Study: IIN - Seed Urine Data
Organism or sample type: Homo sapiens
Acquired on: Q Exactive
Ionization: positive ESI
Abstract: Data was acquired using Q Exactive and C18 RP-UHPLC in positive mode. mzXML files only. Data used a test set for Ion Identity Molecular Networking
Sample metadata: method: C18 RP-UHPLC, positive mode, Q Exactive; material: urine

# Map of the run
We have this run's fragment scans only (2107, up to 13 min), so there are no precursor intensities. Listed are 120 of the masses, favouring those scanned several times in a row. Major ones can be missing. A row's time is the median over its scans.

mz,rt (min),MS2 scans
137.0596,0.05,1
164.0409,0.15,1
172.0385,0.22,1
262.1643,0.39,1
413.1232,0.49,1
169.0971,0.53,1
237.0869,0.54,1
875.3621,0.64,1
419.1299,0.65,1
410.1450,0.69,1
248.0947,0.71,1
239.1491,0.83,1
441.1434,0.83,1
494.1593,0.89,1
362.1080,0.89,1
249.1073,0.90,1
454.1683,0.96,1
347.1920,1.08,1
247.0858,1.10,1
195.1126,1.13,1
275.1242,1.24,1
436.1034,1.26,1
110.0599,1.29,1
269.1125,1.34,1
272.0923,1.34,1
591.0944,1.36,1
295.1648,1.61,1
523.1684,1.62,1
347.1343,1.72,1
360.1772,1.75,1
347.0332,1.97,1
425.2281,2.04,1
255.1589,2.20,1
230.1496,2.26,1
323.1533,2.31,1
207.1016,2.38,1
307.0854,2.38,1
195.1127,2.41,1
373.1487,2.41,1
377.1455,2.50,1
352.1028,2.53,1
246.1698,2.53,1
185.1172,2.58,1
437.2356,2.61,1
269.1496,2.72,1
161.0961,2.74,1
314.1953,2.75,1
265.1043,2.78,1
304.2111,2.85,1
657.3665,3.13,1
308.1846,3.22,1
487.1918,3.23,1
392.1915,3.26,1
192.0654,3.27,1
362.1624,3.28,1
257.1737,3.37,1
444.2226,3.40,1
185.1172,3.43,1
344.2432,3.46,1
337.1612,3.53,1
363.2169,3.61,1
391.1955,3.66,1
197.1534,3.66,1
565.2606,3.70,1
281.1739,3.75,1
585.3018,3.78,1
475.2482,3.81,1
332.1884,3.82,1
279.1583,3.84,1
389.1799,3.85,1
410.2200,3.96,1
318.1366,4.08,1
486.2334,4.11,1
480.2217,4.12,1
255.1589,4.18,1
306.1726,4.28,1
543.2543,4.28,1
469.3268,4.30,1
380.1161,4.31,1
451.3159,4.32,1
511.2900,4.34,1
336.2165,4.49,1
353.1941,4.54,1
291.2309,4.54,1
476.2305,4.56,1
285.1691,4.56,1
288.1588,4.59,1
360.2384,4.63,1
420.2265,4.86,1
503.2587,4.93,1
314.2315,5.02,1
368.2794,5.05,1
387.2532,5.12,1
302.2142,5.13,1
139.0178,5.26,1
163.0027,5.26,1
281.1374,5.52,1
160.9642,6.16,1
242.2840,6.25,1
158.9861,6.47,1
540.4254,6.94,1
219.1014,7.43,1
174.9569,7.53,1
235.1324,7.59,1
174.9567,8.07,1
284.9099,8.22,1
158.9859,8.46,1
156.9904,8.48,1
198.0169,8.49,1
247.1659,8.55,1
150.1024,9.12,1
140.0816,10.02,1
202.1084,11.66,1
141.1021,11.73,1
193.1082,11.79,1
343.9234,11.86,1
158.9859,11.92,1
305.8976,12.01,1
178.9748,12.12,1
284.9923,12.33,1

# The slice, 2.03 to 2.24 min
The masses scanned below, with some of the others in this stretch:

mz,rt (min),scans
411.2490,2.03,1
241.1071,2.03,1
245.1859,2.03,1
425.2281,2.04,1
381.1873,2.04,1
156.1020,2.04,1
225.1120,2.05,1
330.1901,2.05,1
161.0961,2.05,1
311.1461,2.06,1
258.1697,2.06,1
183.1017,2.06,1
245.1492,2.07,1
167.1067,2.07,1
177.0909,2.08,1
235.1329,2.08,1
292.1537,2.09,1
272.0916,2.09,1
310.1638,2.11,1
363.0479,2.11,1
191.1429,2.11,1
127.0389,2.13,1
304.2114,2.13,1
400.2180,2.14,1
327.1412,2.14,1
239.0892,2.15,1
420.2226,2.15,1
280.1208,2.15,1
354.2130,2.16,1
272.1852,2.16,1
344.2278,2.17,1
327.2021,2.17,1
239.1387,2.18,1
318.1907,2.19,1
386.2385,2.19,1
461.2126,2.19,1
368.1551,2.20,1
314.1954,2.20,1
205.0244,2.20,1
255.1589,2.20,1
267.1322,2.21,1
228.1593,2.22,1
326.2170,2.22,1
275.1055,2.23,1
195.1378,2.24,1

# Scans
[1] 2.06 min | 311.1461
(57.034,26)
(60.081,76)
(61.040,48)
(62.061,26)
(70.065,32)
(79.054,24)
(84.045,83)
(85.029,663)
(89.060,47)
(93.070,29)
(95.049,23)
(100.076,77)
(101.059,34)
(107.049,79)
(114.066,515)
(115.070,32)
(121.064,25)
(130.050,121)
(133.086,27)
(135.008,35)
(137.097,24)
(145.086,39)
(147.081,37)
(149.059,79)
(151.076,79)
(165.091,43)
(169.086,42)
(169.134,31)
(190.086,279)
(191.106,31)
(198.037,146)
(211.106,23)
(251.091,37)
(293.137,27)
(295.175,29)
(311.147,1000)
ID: Ion formula probably C14H24NaO6+. Another ion of the same compound would help confirm this.

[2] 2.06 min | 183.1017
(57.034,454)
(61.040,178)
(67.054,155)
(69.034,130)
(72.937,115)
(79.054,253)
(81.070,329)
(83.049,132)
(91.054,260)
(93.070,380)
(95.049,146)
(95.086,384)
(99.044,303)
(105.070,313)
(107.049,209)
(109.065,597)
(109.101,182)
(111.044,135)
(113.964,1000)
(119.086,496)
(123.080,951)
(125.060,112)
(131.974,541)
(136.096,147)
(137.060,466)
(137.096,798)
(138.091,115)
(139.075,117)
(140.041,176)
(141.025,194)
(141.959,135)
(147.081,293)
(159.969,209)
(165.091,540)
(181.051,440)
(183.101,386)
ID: Likely formula C10H14O3 ([M+H]+, ion C10H15O3+). Confidence 0.77.
Peaks: 57.034: C3H5O+ | 67.054: C5H7+ | 69.034: C4H5O+ | 79.054: C6H7+ | 81.070: C6H9+ | 83.049: C5H7O+ | 91.054: C7H7+ (C3H8O3 lost) | 93.070: C7H9+ (C3H6O3 lost) | 95.049: C6H7O+ (C4H8O2 lost) | 95.086: C7H11+ (C3H4O3 lost) | 99.044: C5H7O2+ (C5H8O lost) | 105.070: C8H9+ (C2H6O3 lost) | 107.049: C7H7O+ (C3H8O2 lost) | 109.065: C7H9O+ (C3H6O2 lost) | 109.101: C8H13+ (C2H2O3 lost) | 111.044: C6H7O2+ (C4H8O lost) | 119.086: C9H11+ (CH2O2 + H2O lost) | 123.080: C8H11O+ (C2H4O2 lost) | 125.060: C7H9O2+ (C3H6O lost) | 137.060: C8H9O2+ (C2H6O lost) | 137.096: C9H13O+ (CH2O2 lost) | 139.075: C8H11O2+ (C2H4O lost) | 147.081: C10H11O+ (2 H2O lost) | 165.091: C10H13O2+ (H2O lost) | 183.101: C10H15O3+ (precursor)

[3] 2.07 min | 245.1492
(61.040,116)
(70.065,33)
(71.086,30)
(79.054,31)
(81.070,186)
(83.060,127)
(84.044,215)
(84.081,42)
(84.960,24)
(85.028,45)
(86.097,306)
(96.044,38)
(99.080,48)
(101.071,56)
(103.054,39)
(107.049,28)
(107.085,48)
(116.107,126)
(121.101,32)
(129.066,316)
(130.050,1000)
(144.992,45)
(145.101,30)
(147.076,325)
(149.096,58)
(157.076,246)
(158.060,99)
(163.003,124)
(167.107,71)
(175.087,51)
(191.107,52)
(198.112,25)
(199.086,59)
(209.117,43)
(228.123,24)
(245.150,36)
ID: Tentatively isocaproylglutamine, CC(C)CCC(=O)NC(CCC(N)=O)C(=O)O (C11H20N2O4, [M+H]+). Confidence 0.62. Likely class: Carboxylic acids and derivatives.
Peaks: 81.070: C6H9+ | 83.060: C4H7N2+ | 84.044: C4H6NO+ | 84.081: C5H10N+ | 85.028: C4H5O2+ | 86.097: C5H12N+ | 99.080: C6H11O+ | 101.071: C4H9N2O+ | 107.085: C8H11+ | 116.107: C6H14NO+ | 129.066: C5H9N2O2+ | 130.050: C5H8NO3+ | 147.076: C5H11N2O3+ (C6H10O lost) | 149.096: C10H13O+ | 157.076: C10H9N2+ | 167.107: C10H15O2+ (CH6N2O2 lost) | 175.087: C10H11N2O+ | 245.150: C11H21N2O4+ (precursor)
Ranked candidates for C11H20N2O4 [M+H]+: isocaproylglutamine, CC(C)CCC(=O)NC(CCC(N)=O)C(=O)O: 62% | hexanoylglutamine, CCCCCC(=O)NC(CCC(N)=O)C(=O)O: 17% | other: 21%

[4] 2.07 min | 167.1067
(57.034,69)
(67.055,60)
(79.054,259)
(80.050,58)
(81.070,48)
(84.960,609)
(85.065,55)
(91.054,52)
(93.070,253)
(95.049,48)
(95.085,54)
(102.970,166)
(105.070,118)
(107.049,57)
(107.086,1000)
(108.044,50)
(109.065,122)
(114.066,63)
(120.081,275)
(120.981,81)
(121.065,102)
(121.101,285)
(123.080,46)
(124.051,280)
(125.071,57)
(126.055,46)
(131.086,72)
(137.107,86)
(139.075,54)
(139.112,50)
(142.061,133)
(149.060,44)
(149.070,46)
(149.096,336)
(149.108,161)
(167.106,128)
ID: Mass differences fit H2O to 149.096, CH2O2 to 121.101, C2H6O to 121.065, C2H4O2 to 107.086. Small ions: 149.096 C10H13O+, 137.107 C8H13N2+, 125.071 C6H9N2O+, 124.051 C5H6N3O+, 121.101 C9H13+, 121.065 C8H9O+, 120.081 C8H10N+, 109.065 C7H9O+, 108.044 C6H6NO+, 107.086 C8H11+, 107.049 C7H7O+, 105.070 C8H9+, 95.085 C7H11+, 93.070 C7H9+, 91.054 C7H7+, 85.065 C5H9O+, 79.054 C6H7+, 67.055 C5H7+, 57.034 C3H5O+. Often a marker: 120.081 (phenylalanine immonium); isomers are possible.

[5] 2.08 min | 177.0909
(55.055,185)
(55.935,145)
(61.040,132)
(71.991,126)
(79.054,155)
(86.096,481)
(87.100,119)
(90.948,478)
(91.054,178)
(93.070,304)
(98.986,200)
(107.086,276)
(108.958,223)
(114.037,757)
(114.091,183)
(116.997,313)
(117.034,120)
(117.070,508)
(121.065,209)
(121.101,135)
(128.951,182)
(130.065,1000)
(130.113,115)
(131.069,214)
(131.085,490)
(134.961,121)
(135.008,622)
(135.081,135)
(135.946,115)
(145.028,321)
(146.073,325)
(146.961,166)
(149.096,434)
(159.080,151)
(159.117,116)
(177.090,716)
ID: Mass differences fit H2O to 159.080, CO to 149.096, CH2O2 to 131.085, C2H4O2 to 117.070. Small ions: 149.096 C10H13O+, 135.081 C9H11O+, 131.085 C10H11+, 130.065 C9H8N+, 121.101 C9H13+, 121.065 C8H9O+, 117.070 C9H9+, 114.091 C6H12NO+, 107.086 C8H11+, 93.070 C7H9+, 91.054 C7H7+, 86.096 C5H12N+, 79.054 C6H7+, 55.055 C4H7+. Often a marker: 130.065 (indole methylene), 91.054 (benzyl or tropylium), 86.096 (leucine or isoleucine immonium); isomers are possible.

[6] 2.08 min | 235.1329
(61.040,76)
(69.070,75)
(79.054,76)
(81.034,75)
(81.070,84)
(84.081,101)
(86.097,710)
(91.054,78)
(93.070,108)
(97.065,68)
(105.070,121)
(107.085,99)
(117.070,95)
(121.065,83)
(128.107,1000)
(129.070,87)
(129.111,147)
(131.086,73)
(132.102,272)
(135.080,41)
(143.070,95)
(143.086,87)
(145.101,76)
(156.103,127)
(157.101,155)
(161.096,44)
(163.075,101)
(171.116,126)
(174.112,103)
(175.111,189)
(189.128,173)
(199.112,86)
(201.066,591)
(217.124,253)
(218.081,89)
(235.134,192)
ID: Mass differences fit H2O to 217.124, CH2O2 to 189.128, C2H4O2 to 175.111, CH2O2 + H2O to 171.116. Small ions: 171.116 C13H15+, 157.101 C12H13+, 145.101 C11H13+, 143.086 C11H11+, 131.086 C10H11+, 129.070 C10H9+, 128.107 C7H14NO+, 121.065 C8H9O+, 117.070 C9H9+, 107.085 C8H11+, 105.070 C8H9+, 97.065 C6H9O+, 93.070 C7H9+, 91.054 C7H7+, 86.097 C5H12N+, 84.081 C5H10N+, 81.070 C6H9+, 81.034 C5H5O+, 79.054 C6H7+, 69.070 C5H9+. Often a marker: 86.097 (leucine or isoleucine immonium); isomers are possible.

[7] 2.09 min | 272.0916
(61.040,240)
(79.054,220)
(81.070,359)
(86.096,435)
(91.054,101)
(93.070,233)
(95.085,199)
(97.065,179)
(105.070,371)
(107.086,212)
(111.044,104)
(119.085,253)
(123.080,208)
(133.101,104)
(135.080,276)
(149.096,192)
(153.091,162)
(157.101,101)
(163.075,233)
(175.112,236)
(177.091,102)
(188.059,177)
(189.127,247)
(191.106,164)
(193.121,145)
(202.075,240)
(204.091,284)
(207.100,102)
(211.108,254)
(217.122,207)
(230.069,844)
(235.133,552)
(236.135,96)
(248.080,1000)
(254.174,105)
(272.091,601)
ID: Ion formula probably C10H19NNaO4S+. Another ion of the same compound would help confirm this.

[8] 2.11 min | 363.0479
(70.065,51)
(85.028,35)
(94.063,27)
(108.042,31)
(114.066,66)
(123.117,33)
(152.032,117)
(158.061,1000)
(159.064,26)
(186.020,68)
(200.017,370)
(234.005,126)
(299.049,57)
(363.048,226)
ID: Likely Thujan-3-ol, CC(=O)NC(CSC(S)=NCCCC[S+](C)[O-])C(=O)O (C11H20N2O4S3, [M+Na]+). Confidence 0.74. Likely class: Carboxylic acids and derivatives.
Peaks: 70.065: C4H8N+ | 152.032: C5H7NNaO3+ | 158.061: C5H13NNaOS+ | 186.020: C5H9NNaO3S+ | 200.017: C6H11NNaOS2+ | 234.005: C6H13NNaOS3+ | 299.049: C10H16N2NaO3S2+ (CH4OS lost) | 363.048: C11H20N2NaO4S3+ (precursor)
Ranked candidates for C11H20N2O4S3 [M+Na]+: Thujan-3-ol, CC(=O)NC(CSC(S)=NCCCC[S+](C)[O-])C(=O)O: 74% | other: 26%

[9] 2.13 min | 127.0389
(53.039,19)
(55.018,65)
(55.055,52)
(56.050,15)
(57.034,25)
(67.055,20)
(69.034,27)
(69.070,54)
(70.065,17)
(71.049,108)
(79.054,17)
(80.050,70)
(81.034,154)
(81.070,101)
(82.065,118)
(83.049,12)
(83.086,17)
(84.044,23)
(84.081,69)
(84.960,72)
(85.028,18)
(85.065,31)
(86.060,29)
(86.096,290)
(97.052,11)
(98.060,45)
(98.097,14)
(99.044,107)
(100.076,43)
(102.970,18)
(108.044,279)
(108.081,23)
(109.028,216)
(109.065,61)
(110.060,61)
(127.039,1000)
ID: Mass differences fit H2O to 109.028, CO to 99.044, CH2O2 to 81.034. Small ions: 109.028 C6H5O2+, 99.044 C5H7O2+, 85.028 C4H5O2+, 81.034 C5H5O+, 79.054 C6H7+, 71.049 C4H7O+, 69.034 C4H5O+, 67.055 C5H7+, 57.034 C3H5O+, 55.055 C4H7+, 55.018 C3H3O+, 53.039 C4H5+.

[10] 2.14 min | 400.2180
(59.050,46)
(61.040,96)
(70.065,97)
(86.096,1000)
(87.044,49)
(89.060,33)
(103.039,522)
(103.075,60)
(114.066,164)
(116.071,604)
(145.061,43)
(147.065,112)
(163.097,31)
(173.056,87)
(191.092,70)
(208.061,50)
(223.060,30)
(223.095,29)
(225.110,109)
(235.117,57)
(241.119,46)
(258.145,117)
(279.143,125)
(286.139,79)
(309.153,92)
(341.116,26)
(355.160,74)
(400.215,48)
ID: Reads as magnesium adduct ion (MgC18H34NO7+). Confidence 0.54.

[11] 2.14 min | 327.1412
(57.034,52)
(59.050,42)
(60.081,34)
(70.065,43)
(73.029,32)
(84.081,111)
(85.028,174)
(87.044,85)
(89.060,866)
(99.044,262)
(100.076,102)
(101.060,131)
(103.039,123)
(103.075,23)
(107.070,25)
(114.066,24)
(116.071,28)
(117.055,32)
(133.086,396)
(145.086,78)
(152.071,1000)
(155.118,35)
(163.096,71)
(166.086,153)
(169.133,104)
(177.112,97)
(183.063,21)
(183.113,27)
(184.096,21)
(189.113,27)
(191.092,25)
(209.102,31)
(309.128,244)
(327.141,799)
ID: Small ions: 152.071 C8H10NO2+, 145.086 C7H13O3+, 133.086 C6H13O3+, 103.039 C4H7O3+, 101.060 C5H9O2+, 99.044 C5H7O2+, 89.060 C4H9O2+, 87.044 C4H7O2+, 85.028 C4H5O2+, 84.081 C5H10N+, 57.034 C3H5O+. Often a marker: 133.086 (polyethylene glycol unit), 89.060 (polyethylene glycol unit), 85.028 (the acylcarnitine marker); isomers are possible.

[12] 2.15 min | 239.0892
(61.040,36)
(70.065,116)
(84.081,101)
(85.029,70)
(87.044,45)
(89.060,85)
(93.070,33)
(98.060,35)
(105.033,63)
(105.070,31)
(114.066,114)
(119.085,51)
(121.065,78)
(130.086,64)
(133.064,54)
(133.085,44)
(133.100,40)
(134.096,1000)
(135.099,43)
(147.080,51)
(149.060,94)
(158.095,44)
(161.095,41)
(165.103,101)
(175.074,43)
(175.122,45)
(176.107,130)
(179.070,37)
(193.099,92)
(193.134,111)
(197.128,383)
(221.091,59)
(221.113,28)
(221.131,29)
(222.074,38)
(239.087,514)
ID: Small ions: 165.103 C9H13N2O+, 134.096 C9H12N+, 130.086 C6H12NO2+, 119.085 C9H11+, 114.066 C4H8N3O+, 89.060 C4H9O2+, 85.029 C4H5O2+, 84.081 C5H10N+, 70.065 C4H8N+.

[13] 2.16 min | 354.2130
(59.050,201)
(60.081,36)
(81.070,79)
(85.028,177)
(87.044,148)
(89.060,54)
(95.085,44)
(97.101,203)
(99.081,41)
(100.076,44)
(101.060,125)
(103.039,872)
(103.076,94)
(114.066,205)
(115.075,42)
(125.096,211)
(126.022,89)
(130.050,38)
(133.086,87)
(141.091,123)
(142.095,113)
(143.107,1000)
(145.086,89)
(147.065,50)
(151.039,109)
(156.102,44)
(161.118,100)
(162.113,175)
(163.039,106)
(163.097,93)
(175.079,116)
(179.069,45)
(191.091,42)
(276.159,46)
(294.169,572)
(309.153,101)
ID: Small ions: 162.113 C7H16NO3+, 161.118 C8H17O3+, 145.086 C7H13O3+, 143.107 C8H15O2+, 133.086 C6H13O3+, 114.066 C4H8N3O+, 103.076 C5H11O2+, 103.039 C4H7O3+, 101.060 C5H9O2+, 97.101 C7H13+, 89.060 C4H9O2+, 87.044 C4H7O2+, 85.028 C4H5O2+, 81.070 C6H9+, 59.050 C3H7O+. Often a marker: 85.028 (the acylcarnitine marker); isomers are possible. Formula candidates: C16H28N5O4+ 0.27.

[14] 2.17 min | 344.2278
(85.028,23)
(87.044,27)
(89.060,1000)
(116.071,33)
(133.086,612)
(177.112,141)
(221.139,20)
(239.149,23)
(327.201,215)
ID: Best structure, with high confidence: heptaethylene glycol, OCCOCCOCCOCCOCCOCCOCCO (C14H30O8, [M+NH4]+). Confidence 0.96. Likely class: Organooxygen compounds.
Peaks: 89.060: C4H9O2+ (piece *CCOCCO) | 133.086: C6H13O3+ (piece *CCOCCOCCO) | 177.112: C8H17O4+ (piece *CCOCCOCCOCCO) | 327.201: C14H31O8+ (NH3 lost)
Ranked candidates for C14H30O8 [M+NH4]+: heptaethylene glycol, OCCOCCOCCOCCOCCOCCOCCO: 96% | other: 4%

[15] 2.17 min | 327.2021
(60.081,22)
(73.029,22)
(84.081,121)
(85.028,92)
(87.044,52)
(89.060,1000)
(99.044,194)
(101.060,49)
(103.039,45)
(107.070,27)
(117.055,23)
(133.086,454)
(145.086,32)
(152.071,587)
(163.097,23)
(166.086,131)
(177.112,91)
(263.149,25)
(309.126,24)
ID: Appears at about the same time as scan 14, and the two masses fit one molecule, C14H30O8, as [M+NH4]+ there and [M+H]+ here. From this scan alone: Formula candidates: C15H27N4O4+ 0.60. Top candidate: [M+H]+ of C15H26N4O4. If C15H27N4O4+: fragment formulas: 166.086 C9H12NO2+, 152.071 C8H10NO2+, 103.039 C4H7O3+, 101.060 C5H9O2+, 99.044 C5H7O2+, 87.044 C4H7O2+, 85.028 C4H5O2+, 84.081 C5H10N+.

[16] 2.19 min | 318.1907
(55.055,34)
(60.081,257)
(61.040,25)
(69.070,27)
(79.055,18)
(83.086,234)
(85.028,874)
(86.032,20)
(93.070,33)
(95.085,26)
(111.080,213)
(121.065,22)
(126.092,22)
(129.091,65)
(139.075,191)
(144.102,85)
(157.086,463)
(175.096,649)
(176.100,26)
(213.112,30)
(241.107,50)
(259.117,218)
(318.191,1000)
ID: A weak lead: CAR 8:1;O2, C15H27NO6, [M+H]+. Confidence 0.53.
Peaks: 60.081: C3H10N+ | 83.086: C6H11+ | 85.028: C4H5O2+ | 111.080: C7H11O+ | 129.091: C7H13O2+ | 139.075: C8H11O2+ | 144.102: C7H14NO2+ | 157.086: C8H13O3+ | 175.096: C8H15O4+ | 241.107: C12H17O5+ | 259.117: C12H19O6+ (C3H9N lost) | 318.191: C15H28NO6+ (precursor)

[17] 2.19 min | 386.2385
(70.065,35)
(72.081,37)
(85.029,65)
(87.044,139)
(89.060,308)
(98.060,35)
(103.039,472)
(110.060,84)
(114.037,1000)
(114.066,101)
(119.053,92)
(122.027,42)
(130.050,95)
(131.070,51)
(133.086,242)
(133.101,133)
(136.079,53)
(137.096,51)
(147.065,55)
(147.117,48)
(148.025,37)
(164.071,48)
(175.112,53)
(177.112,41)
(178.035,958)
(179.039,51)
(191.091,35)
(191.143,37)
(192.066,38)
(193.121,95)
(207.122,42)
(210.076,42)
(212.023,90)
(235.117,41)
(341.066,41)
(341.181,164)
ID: Ion formula C16H36NO9+; adduct and structure open. A better scan would help confirm this. Confidence 0.95.
Peaks: 85.029: C4H5O2+ | 87.044: C4H7O2+ | 89.060: C4H9O2+ | 103.039: C4H7O3+ | 131.070: C6H11O3+ | 133.086: C6H13O3+ | 133.101: C10H13+ | 137.096: C9H13O+ | 147.065: C6H11O4+ | 147.117: C11H15+ | 164.071: C9H10NO2+ | 175.112: C12H15O+ | 177.112: C8H17O4+ | 178.035: C5H8NO6+ | 207.122: C9H19O5+ | 210.076: C10H12NO4+ | 341.181: C14H29O9+ (C2H7N lost)

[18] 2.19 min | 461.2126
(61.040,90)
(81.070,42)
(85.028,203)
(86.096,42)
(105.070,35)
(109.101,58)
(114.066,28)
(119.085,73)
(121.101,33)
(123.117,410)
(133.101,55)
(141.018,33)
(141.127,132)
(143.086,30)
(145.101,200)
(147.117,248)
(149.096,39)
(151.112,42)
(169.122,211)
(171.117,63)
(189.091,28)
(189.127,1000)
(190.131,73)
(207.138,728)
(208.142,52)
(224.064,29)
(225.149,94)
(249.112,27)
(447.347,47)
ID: Small ions: 171.117 C13H15+, 147.117 C11H15+, 145.101 C11H13+, 141.127 C9H17O+, 133.101 C10H13+, 123.117 C9H15+, 119.085 C9H11+, 109.101 C8H13+, 85.028 C4H5O2+. Formula candidates: C20H33N2O10+ 0.44.

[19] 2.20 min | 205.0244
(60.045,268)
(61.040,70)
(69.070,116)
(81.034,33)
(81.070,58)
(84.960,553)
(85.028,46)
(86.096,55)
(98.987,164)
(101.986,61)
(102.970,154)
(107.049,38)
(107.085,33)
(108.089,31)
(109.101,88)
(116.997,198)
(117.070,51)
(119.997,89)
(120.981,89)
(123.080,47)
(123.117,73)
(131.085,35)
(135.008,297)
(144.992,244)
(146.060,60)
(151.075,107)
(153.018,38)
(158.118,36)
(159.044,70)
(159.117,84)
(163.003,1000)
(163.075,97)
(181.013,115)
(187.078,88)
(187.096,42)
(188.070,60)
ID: Reads as calcium adduct ion (CaC3H9N4O4+). Confidence 0.82.

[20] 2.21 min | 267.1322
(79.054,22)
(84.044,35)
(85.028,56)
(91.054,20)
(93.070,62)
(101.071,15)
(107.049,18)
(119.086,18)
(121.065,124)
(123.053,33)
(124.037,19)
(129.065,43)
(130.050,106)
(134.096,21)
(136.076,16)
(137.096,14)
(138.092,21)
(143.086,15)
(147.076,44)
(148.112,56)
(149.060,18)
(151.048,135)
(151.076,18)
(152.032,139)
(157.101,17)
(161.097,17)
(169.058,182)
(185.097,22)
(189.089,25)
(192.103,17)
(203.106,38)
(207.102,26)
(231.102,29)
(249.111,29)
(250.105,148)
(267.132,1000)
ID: Tentatively hexanoylglutamine, CCCCCC(=O)NC(CCC(N)=O)C(=O)O or a related isomer (C11H20N2O4, [M+Na]+). Confidence 0.66. Likely class: Carboxylic acids and derivatives.
Peaks: 79.054: C6H7+ | 84.044: C4H6NO+ | 85.028: C4H5O2+ | 91.054: C7H7+ | 93.070: C7H9+ | 101.071: C4H9N2O+ | 107.049: C7H7O+ | 119.086: C9H11+ | 121.065: C8H9O+ | 123.053: C4H8N2NaO+ | 124.037: C4H7NNaO2+ | 129.065: C5H9N2O2+ | 130.050: C5H8NO3+ | 134.096: C9H12N+ | 136.076: C8H10NO+ | 137.096: C9H13O+ | 138.092: C8H12NO+ | 143.086: C11H11+ | 147.076: C5H11N2O3+ | 148.112: C10H14N+ | 149.060: C9H9O2+ | 151.048: C5H8N2NaO2+ | 151.076: C9H11O2+ | 152.032: C5H7NNaO3+ | 169.058: C5H10N2NaO3+ (C6H10O lost) | 189.089: C10H14NaO2+ (CH6N2O2 lost) | 192.103: C11H14NO2+ | 250.105: C11H17NNaO4+ (NH3 lost) | 267.132: C11H20N2NaO4+ (precursor)
Ranked candidates for C11H20N2O4 [M+Na]+: hexanoylglutamine, CCCCCC(=O)NC(CCC(N)=O)C(=O)O: 15% | other: 85%

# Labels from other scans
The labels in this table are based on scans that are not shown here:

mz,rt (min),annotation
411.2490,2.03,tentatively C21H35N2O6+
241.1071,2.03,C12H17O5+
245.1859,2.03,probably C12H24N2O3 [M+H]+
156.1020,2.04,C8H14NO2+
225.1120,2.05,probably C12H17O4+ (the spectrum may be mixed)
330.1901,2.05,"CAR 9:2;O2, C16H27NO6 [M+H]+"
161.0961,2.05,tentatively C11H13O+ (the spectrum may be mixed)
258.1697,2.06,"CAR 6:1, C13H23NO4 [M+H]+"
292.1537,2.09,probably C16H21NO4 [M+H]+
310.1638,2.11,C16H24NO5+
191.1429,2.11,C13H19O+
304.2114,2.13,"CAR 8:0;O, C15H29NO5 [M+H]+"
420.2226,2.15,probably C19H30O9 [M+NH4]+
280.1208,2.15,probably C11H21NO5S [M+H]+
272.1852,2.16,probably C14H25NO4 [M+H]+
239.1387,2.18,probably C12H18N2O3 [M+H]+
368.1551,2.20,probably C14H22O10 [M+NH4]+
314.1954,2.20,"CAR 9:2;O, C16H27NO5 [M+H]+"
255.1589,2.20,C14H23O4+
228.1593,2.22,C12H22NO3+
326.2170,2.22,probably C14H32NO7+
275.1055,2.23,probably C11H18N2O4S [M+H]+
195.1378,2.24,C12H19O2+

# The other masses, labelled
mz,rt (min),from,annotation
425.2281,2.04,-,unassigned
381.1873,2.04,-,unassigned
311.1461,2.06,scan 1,tentatively C14H24NaO6+
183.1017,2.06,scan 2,probably C10H14O3 [M+H]+
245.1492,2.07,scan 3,"tentatively isocaproylglutamine, C11H20N2O4 [M+H]+"
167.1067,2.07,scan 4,unassigned
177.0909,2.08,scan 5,unassigned
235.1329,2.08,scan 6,unassigned
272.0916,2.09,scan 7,tentatively C10H19NNaO4S+
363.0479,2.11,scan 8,"likely Thujan-3-ol, C11H20N2O4S3 [M+Na]+"
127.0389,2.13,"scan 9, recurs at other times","unassigned (perhaps background, or a peak's tail)"
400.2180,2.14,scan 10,probably a magnesium adduct ion
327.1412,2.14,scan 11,unassigned
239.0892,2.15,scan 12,unassigned
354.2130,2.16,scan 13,unassigned
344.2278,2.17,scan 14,"heptaethylene glycol, C14H30O8 [M+NH4]+, usually a lab contaminant"
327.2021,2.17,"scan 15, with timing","probably [M+H]+ of the molecule that gives 344.2278 (heptaethylene glycol), usually a lab contaminant"
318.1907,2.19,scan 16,"tentatively CAR 8:1;O2, C15H27NO6 [M+H]+"
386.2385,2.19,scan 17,probably C16H36NO9+
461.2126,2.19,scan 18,unassigned
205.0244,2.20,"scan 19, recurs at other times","probably a calcium adduct ion (perhaps background, or a peak's tail)"
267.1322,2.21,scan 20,"tentatively hexanoylglutamine or an isomer, C11H20N2O4 [M+Na]+"

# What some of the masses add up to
- At 2.17 min, 2 masses probably come from one molecule, heptaethylene glycol (C14H30O8), usually a lab contaminant: 344.2278 [M+NH4]+ and 327.2021 [M+H]+.